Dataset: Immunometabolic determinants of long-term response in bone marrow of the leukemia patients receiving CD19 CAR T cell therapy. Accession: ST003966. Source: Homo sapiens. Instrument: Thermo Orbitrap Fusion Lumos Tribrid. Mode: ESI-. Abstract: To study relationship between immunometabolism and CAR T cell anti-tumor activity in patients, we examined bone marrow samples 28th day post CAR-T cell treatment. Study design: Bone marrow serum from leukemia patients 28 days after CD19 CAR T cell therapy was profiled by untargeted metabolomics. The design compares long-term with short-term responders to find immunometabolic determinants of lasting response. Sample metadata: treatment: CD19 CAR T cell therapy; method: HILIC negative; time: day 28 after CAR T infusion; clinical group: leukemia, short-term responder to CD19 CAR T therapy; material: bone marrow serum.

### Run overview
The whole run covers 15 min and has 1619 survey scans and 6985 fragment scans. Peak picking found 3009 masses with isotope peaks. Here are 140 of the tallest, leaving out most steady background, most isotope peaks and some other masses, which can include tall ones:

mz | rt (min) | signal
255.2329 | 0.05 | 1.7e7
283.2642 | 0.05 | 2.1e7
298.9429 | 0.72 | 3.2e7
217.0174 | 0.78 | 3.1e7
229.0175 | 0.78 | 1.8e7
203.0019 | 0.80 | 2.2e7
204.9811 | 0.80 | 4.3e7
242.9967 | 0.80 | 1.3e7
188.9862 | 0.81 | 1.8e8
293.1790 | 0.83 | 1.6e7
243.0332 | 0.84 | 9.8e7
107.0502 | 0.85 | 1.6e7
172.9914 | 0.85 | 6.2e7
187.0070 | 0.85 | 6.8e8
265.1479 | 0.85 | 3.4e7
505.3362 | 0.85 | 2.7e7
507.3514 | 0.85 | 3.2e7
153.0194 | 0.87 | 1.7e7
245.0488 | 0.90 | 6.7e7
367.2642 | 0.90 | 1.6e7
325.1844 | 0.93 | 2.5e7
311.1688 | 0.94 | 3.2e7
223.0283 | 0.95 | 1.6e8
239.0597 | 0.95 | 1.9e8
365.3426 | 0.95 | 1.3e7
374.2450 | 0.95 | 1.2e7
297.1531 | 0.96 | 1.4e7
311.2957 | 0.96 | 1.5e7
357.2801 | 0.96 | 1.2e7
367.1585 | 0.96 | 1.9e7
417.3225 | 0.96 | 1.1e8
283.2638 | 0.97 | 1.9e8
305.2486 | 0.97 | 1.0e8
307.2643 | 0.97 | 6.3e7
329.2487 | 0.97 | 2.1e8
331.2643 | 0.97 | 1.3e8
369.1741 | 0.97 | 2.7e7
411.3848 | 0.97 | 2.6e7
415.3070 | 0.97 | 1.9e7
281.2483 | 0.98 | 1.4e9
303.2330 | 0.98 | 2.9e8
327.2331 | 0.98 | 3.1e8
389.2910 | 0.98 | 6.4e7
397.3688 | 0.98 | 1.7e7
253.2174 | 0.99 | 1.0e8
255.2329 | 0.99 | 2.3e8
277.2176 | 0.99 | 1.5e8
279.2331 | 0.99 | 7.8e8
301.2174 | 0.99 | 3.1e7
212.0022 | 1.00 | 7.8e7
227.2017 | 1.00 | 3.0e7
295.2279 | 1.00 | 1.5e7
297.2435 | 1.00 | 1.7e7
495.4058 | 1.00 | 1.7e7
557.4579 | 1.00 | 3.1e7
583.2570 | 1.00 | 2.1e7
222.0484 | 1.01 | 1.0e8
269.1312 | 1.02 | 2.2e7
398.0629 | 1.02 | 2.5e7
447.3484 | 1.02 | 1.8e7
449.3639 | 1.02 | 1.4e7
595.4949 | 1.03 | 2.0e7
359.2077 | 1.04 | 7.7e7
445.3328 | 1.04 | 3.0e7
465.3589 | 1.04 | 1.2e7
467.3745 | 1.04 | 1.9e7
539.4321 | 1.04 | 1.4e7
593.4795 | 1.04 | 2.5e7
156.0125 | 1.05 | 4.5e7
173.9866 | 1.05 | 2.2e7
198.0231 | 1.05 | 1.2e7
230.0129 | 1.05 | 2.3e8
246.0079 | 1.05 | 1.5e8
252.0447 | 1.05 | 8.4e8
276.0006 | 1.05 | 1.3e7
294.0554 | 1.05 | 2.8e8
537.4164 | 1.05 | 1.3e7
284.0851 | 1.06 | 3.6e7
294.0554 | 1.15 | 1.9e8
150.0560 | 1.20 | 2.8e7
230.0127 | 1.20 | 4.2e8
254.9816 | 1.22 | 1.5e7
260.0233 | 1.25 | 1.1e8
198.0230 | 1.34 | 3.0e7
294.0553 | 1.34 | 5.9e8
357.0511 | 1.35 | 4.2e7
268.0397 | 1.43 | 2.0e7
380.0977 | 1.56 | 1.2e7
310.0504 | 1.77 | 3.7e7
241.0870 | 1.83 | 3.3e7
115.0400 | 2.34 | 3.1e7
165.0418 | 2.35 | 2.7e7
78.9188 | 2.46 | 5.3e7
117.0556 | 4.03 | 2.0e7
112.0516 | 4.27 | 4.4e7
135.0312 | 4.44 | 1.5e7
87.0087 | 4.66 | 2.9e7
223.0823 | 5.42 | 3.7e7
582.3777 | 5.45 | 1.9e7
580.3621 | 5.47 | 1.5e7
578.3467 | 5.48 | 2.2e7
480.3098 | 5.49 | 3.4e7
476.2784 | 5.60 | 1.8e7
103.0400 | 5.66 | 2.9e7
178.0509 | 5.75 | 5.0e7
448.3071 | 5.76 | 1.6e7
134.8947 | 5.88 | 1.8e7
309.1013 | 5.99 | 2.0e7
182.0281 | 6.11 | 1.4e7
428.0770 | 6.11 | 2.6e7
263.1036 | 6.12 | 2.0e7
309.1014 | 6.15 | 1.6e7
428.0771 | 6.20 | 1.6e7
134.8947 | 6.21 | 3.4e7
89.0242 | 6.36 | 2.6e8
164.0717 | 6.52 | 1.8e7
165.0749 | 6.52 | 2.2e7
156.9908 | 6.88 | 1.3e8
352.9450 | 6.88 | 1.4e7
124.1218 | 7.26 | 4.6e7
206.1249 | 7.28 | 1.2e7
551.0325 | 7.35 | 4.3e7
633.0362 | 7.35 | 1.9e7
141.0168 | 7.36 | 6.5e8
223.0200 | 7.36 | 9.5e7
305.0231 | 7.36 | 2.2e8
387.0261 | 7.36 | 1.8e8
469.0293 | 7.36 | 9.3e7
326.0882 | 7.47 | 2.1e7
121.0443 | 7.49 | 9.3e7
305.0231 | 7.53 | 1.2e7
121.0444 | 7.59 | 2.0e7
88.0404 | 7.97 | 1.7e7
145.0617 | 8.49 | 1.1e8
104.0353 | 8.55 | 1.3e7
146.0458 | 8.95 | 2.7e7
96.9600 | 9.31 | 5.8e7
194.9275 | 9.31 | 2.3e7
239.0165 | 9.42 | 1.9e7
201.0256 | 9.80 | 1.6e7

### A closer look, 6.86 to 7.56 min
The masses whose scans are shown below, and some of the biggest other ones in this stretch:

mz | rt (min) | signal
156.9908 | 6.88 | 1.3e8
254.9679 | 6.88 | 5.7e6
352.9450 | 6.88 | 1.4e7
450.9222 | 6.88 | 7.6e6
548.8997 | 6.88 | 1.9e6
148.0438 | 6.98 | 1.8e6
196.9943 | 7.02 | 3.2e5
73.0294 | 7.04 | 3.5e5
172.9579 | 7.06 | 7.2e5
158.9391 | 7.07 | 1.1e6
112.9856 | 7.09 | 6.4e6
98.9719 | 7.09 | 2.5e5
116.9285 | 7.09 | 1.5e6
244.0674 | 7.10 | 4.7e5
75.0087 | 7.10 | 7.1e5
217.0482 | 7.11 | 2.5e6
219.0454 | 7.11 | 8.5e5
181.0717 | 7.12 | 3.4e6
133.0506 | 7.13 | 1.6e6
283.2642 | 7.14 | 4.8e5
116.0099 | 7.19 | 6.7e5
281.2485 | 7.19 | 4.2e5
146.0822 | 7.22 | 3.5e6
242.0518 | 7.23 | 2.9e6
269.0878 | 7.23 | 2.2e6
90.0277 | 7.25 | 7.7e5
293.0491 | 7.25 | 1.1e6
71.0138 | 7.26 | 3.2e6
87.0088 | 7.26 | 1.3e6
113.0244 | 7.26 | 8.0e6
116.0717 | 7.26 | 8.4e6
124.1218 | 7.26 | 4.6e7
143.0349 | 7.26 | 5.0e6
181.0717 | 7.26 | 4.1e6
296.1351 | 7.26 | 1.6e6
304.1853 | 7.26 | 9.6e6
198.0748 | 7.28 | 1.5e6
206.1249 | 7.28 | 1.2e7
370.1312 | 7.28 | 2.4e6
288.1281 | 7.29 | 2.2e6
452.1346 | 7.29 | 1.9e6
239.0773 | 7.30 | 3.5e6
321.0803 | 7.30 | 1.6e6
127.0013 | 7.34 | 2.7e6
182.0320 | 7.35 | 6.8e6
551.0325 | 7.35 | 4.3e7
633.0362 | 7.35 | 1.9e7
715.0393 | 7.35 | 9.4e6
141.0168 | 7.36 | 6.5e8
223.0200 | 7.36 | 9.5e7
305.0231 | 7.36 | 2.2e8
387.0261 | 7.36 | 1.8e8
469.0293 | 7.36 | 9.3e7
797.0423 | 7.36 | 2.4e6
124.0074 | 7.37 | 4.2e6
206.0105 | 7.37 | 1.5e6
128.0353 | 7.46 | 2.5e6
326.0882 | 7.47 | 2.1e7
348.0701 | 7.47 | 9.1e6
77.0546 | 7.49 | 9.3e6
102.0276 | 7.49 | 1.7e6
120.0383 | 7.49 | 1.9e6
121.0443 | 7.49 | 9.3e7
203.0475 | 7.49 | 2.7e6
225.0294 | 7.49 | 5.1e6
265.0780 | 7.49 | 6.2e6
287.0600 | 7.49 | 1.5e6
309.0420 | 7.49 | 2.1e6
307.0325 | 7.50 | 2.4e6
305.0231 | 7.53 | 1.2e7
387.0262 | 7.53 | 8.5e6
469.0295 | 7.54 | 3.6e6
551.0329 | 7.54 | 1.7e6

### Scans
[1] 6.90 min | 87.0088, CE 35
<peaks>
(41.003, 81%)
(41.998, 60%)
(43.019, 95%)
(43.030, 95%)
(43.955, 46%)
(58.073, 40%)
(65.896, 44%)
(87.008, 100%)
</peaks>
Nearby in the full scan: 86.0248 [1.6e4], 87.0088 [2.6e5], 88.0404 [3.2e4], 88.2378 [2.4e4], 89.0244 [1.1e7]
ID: Composition C3H3O3-; not identified further. Much of the strong signal is not assigned to this ion.

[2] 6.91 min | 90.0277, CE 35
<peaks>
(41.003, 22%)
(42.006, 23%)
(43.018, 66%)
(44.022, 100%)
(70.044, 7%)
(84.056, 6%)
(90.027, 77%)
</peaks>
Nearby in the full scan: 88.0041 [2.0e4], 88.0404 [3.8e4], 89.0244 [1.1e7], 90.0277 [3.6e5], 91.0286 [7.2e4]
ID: Composition C3H5O3-; not identified further. What was isolated is the M+1 isotope of that ion.

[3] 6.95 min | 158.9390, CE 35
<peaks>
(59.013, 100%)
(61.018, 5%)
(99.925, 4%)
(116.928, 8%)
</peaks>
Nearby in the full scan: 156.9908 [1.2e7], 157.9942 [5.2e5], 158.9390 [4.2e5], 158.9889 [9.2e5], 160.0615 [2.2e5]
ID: Reads as inorganic or metal-containing ion. This scan alone may not settle the call. (p = 0.78) The spectrum may be mixed.

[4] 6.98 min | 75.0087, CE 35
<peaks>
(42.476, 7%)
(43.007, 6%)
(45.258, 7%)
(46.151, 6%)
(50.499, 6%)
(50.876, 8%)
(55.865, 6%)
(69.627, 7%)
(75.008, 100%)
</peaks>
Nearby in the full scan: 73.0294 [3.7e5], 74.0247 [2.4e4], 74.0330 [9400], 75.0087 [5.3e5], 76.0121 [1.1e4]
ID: Composition C2H3O3-; not identified further. This scan alone may not settle the call.

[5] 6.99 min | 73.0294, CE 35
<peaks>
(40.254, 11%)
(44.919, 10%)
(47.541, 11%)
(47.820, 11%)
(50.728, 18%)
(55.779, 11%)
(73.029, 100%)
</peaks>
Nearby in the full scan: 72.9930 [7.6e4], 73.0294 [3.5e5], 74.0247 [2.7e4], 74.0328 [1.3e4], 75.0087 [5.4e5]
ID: Ion formula probably C3H5O2-. This scan alone may not settle the call.

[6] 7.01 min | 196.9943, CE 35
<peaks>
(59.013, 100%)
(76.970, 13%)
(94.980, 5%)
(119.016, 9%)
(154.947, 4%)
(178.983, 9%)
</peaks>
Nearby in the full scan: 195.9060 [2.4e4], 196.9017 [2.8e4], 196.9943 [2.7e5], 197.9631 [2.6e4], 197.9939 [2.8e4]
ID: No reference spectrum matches. Ranked ion formulas (unconfirmed): C5H9O4S2-, score 0.71. Top candidate: [M-H]- of C5H10O4S2. Under C5H9O4S2-: fragments: 178.983 C5H7O3S2-, 154.947 C2H3O4S2-, 119.016 C4H7O2S-, 94.980 CH3O3S-, 76.970 CHO2S-, 59.013 C2H3O2-.

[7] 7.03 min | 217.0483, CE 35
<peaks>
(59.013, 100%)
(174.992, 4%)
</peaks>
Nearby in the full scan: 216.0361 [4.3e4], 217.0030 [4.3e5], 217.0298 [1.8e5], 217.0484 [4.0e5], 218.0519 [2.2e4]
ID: Likely Mannitol, OCC(O)C(O)C(O)C(O)CO or a close isomer (C6H14O6, [M+Cl]-). (p = 0.77) Class: Organooxygen compounds. The spectrum may be mixed.
Peak assignments:
  59.013: C2H3O2-

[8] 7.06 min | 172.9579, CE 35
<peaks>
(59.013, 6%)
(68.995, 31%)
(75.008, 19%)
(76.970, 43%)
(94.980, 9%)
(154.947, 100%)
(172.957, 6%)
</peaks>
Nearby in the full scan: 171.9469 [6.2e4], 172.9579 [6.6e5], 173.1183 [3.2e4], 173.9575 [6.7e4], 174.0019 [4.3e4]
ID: Reads as inorganic or metal-containing ion. (p = 0.80)

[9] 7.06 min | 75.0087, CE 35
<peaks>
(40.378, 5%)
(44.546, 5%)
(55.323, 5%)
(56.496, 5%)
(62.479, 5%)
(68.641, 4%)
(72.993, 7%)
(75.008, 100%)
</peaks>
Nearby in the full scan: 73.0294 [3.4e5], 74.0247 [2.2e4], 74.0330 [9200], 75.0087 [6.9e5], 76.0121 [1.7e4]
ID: Composition C2H3O3-; not identified further. This scan alone may not settle the call.

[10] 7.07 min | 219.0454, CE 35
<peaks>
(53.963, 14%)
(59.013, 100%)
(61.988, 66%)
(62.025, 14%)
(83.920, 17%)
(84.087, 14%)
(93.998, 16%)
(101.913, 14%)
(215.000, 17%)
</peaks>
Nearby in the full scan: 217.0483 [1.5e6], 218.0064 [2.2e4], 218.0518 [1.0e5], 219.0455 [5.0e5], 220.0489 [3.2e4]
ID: Composition C6H14ClO6-; not identified further. What was isolated is the M+2 isotope of that ion.

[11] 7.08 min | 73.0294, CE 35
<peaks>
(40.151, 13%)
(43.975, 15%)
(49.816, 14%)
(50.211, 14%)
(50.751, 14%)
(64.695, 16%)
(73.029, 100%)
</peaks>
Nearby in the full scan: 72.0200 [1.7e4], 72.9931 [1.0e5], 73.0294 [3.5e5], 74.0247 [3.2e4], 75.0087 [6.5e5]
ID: Composition C3H5O2-; not identified further. This scan alone may not settle the call.

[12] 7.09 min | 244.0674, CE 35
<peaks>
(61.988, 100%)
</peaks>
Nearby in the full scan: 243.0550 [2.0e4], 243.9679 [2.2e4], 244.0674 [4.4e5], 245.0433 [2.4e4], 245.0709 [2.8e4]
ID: Comes out with scan 7, and together they fit one molecule, C6H14O6, as [M+Cl]- there and [M+NO3]- here. So this ion is probably C6H14NO9-.

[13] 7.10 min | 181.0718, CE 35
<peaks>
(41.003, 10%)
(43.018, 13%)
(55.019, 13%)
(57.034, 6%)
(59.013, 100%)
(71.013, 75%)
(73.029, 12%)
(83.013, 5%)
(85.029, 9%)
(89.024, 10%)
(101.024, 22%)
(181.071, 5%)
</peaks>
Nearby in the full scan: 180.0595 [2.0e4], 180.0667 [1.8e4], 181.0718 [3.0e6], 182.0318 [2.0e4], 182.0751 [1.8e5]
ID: Appears at about the same time as scan 7, and together they fit one molecule, C6H14O6, as [M+Cl]- there and [M-H]- here. C6H14O6, [M-H]-: Mannitol or an isomer (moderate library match). C(O)(CO)C(O)C(O)C(O)CO A positional isomer or stereoisomer could give the same spectrum. Compound class: Organooxygen compounds.
Peak assignments:
  181.071: C6H13O6- (precursor)
  101.024: C4H5O3-
  89.024: C3H5O3- (loss of C3H8O3)
  85.029: C4H5O2-
  83.013: C4H3O2-
  73.029: C3H5O2-
  71.013: C3H3O2-
  59.013: C2H3O2-
  57.034: C3H5O-
  55.019: C3H3O-
  43.018: C2H3O-
  41.003: C2HO-

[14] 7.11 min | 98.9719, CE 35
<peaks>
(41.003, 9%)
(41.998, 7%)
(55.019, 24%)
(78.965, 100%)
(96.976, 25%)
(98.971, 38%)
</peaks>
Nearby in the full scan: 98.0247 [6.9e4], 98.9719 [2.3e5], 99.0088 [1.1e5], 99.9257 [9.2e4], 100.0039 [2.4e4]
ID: Reads as inorganic or metal-containing ion. (p = 0.80)

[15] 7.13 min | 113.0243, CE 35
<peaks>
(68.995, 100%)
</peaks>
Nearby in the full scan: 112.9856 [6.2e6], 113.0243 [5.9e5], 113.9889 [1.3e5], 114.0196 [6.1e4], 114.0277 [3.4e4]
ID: C5H5O3-; most likely C5H6O3 as [M-H]-. No structure assigned. Much of the strong signal is not assigned to this ion. The spectrum may be mixed.

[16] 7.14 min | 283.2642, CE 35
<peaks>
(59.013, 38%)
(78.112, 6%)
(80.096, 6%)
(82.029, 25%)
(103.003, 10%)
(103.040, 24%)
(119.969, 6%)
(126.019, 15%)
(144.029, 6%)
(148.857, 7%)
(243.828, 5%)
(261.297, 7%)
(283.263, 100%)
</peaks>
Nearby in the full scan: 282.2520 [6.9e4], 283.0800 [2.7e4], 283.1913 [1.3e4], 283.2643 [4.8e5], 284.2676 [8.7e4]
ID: Composition C18H35O2-; not identified further.

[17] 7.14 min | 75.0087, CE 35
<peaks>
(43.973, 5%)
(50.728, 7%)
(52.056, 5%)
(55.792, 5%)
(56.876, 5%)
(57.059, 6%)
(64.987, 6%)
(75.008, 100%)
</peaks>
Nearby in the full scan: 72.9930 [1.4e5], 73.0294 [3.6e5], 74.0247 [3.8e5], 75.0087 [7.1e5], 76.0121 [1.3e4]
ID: Ion formula probably C2H3O3-.

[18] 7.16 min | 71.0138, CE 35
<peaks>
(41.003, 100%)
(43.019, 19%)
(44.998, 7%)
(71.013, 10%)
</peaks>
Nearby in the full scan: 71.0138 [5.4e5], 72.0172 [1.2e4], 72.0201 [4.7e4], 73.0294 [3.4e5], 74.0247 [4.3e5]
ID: Composition C3H3O2-; not identified further. Possibly formed in the source. (p = 0.99).
Peak assignments:
  71.013: C3H3O2- (precursor)
  44.998: CHO2- (loss of C2H2)
  43.019: C2H3O- (loss of CO)
  41.003: C2HO- (loss of CH2O)

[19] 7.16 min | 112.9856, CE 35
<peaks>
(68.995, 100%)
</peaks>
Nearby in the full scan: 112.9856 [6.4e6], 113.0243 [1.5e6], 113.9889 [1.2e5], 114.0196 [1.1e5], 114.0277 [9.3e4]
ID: [M-H]- of C2HF3O2; a weak lead is Trifluoroacetic acid, O=C(O)C(F)(F)F or something close to it. (p = 0.52). Class: Carboxylic acids and derivatives.
Peak assignments:
  68.995: CF3- (loss of CO2)
Ranked candidates for C2HF3O2 [M-H]-:
  Trifluoroacetic acid, O=C(O)C(F)(F)F, p=49%
  something else, p=51%

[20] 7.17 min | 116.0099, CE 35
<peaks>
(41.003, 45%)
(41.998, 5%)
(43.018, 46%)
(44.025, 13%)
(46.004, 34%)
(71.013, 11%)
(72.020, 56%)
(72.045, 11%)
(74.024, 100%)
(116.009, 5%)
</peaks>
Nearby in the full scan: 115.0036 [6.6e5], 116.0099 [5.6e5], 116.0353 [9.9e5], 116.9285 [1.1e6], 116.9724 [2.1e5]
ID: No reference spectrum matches. No formula scored well. Losses from the precursor: CO2 to 72.020. Small ions: 71.013 C3H3O2-, 43.018 C2H3O-, 41.003 C2HO-. The spectrum may be mixed.

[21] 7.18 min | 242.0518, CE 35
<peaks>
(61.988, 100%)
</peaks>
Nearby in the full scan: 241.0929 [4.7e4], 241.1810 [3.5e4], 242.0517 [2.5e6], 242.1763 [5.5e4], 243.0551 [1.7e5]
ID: Ion formula probably C6H12NO9-. This scan alone may not settle the call. (p = 0.74)

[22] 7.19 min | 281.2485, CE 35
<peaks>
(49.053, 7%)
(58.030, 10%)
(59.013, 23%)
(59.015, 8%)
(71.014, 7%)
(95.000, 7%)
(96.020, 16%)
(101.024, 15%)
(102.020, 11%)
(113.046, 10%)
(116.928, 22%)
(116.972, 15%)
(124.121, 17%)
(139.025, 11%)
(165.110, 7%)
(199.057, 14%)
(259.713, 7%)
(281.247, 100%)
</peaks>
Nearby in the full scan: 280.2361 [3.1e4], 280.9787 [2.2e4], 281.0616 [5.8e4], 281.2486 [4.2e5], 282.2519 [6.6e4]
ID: Ion formula probably C18H33O2-. This scan alone may not settle the call.

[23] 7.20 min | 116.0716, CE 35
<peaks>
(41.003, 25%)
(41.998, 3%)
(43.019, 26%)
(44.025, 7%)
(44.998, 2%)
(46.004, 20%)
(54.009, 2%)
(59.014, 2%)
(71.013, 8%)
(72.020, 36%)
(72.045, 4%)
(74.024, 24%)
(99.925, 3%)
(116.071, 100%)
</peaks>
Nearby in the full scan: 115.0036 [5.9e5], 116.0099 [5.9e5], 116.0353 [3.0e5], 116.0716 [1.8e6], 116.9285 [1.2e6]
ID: C5H10NO2-; most likely C5H11NO2 as [M-H]-. No structure assigned. (p = 0.98).
Peak assignments:
  116.071: C5H10NO2- (precursor)
  74.024: C2H4NO2- (loss of C3H6)
  72.045: C3H6NO- (loss of C2H4O)
  71.013: C3H3O2- (loss of C2H7N)
  59.014: C2H3O2- (loss of C3H7N)
  44.998: CHO2- (loss of C4H9N)
  43.019: C2H3O- (loss of C3H7NO)
  41.998: CNO- (loss of C4H10O)
  41.003: C2HO- (loss of C3H9NO)

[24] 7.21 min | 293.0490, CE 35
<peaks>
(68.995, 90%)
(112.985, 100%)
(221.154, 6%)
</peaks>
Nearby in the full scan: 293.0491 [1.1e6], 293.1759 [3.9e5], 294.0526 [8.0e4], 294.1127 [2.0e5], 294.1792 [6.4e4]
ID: Tentatively O=C(OCC(O)C(O)C(O)CO)C(F)(F)F (C7H11F3O6, [M+HCOO]-). (p = 0.63).
Peak assignments:
  112.985: C2F3O2-
  68.995: CF3-
Ranked candidates for C7H11F3O6 [M+HCOO]-:
  O=C(OCC(O)C(O)C(O)CO)C(F)(F)F, p=63%
  something else, p=37%

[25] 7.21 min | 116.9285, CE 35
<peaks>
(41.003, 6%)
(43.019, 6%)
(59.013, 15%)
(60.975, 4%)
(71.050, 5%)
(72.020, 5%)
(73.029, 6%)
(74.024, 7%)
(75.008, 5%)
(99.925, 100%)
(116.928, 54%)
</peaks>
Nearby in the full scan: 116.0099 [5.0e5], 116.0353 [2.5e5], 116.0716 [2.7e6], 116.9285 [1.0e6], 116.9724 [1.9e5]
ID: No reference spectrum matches. No formula scored well.

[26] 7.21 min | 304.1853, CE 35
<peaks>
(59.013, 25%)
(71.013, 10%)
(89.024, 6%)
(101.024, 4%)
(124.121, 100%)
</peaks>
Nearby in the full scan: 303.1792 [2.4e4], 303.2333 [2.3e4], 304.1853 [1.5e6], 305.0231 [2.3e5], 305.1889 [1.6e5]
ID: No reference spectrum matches. No formula scored well. Losses from the precursor: C6H12O6 to 124.121. Small ions: 89.024 C3H5O3-, 71.013 C3H3O2-, 59.013 C2H3O2-.

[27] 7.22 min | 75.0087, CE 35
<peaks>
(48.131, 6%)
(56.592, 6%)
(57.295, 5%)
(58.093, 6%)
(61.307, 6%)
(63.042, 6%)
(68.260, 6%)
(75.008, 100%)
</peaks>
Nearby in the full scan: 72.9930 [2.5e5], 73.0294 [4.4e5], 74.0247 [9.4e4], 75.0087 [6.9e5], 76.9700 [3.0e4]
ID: Composition C2H3O3-; not identified further. This scan alone may not settle the call.

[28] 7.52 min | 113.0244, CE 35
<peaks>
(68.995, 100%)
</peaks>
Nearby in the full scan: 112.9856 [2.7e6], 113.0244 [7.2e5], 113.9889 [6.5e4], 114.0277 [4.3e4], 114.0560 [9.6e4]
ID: C5H5O3-; most likely C5H6O3 as [M-H]-. No structure assigned. Much of the strong signal is not assigned to this ion. The spectrum may be mixed.

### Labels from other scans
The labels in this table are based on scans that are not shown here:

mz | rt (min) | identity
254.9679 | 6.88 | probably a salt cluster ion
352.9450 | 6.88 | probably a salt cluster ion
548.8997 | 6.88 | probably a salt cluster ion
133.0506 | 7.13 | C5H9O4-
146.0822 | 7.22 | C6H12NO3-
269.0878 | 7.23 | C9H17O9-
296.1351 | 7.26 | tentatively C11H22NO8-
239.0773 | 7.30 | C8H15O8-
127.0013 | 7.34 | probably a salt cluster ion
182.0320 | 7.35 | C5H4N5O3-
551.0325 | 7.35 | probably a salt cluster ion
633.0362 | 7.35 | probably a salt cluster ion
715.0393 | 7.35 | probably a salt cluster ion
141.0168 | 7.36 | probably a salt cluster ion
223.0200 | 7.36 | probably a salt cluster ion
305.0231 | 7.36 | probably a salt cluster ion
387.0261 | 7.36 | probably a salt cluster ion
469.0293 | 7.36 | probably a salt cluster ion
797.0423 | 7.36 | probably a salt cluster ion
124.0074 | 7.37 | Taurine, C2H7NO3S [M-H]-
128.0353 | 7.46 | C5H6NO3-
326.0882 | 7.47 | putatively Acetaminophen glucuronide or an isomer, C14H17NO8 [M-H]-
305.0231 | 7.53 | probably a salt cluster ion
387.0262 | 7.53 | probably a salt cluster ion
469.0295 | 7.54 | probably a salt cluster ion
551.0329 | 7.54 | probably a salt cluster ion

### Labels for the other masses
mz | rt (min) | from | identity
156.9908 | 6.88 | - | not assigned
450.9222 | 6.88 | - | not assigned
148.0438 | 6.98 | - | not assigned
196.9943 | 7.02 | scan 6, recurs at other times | not assigned (perhaps background, or a peak's tail)
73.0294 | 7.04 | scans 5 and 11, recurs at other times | tentatively C3H5O2- (perhaps background, or a peak's tail)
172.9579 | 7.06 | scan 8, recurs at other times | probably an inorganic or metal-containing ion (perhaps background, or a peak's tail)
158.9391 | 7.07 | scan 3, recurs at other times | probably an inorganic or metal-containing ion (perhaps background, or a peak's tail)
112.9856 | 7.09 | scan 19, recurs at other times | tentatively Trifluoroacetic acid or an isomer, C2HF3O2 [M-H]-, usually a lab contaminant (perhaps background, or a peak's tail)
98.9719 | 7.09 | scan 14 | probably an inorganic or metal-containing ion
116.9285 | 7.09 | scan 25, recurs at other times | not assigned (perhaps background, or a peak's tail)
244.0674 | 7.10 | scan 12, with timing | probably [M+NO3]- of the molecule that gives 217.0482 (likely Mannitol or an isomer)
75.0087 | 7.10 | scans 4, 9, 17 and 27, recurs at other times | probably C2H3O3- (perhaps background, or a peak's tail)
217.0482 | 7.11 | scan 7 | likely Mannitol or an isomer, C6H14O6 [M+Cl]- (the spectrum may be mixed)
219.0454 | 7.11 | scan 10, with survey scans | probably an isotope peak of 217.0482
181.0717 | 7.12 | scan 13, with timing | probably [M-H]- of the molecule that gives 217.0482 (likely Mannitol or an isomer)
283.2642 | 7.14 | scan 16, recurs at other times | probably C18H35O2- (perhaps background, or a peak's tail)
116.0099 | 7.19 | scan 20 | not assigned
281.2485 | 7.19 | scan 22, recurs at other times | tentatively C18H33O2- (perhaps background, or a peak's tail)
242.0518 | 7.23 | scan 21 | tentatively C6H12NO9-
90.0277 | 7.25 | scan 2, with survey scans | probably an isotope peak of 89.0244
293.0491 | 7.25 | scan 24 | tentatively O=C(OCC(O)C(O)C(O)CO)C(F)(F)F, C7H11F3O6 [M+HCOO]-
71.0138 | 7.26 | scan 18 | C3H3O2-
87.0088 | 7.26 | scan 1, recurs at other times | probably C3H3O3- (the spectrum may be mixed) (perhaps background, or a peak's tail)
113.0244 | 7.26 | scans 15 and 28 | probably C5H6O3 [M-H]- (the spectrum may be mixed)
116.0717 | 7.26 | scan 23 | probably C5H11NO2 [M-H]-
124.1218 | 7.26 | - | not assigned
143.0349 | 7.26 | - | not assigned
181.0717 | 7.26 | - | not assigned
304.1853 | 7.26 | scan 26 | not assigned
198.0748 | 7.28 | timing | probably [M-H+CH3COONa]- of the molecule that gives 116.0717 (C5H11NO2)
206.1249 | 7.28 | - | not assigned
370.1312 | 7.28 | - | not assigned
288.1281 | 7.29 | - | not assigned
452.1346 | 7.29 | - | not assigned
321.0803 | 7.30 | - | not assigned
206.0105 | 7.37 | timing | probably [M-H+CH3COONa]- of the molecule that gives 124.0074 (Taurine)
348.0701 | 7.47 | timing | probably [M+Na-2H]- of the molecule that gives 326.0882 (putatively Acetaminophen glucuronide or an isomer)
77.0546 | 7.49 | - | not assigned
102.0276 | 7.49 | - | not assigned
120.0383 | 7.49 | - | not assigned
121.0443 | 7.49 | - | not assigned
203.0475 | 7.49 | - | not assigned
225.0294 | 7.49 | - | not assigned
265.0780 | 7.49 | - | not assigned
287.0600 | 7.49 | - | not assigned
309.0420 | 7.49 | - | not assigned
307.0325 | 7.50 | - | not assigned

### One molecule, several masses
- At 7.11 min, 3 masses probably come from one molecule, likely Mannitol or an isomer (C6H14O6): 217.0482 [M+Cl]-, 181.0717 [M-H]- and 244.0674 [M+NO3]-.
- At 7.26 min, 2 masses probably come from one molecule, C5H11NO2: 116.0717 [M-H]- and 198.0748 [M-H+CH3COONa]-.
- At 7.37 min, 2 masses probably come from one molecule, Taurine (C2H7NO3S): 124.0074 [M-H]- and 206.0105 [M-H+CH3COONa]-.
- At 7.47 min, 2 masses probably come from one molecule, putatively Acetaminophen glucuronide or an isomer (C14H17NO8): 326.0882 [M-H]- and 348.0701 [M+Na-2H]-.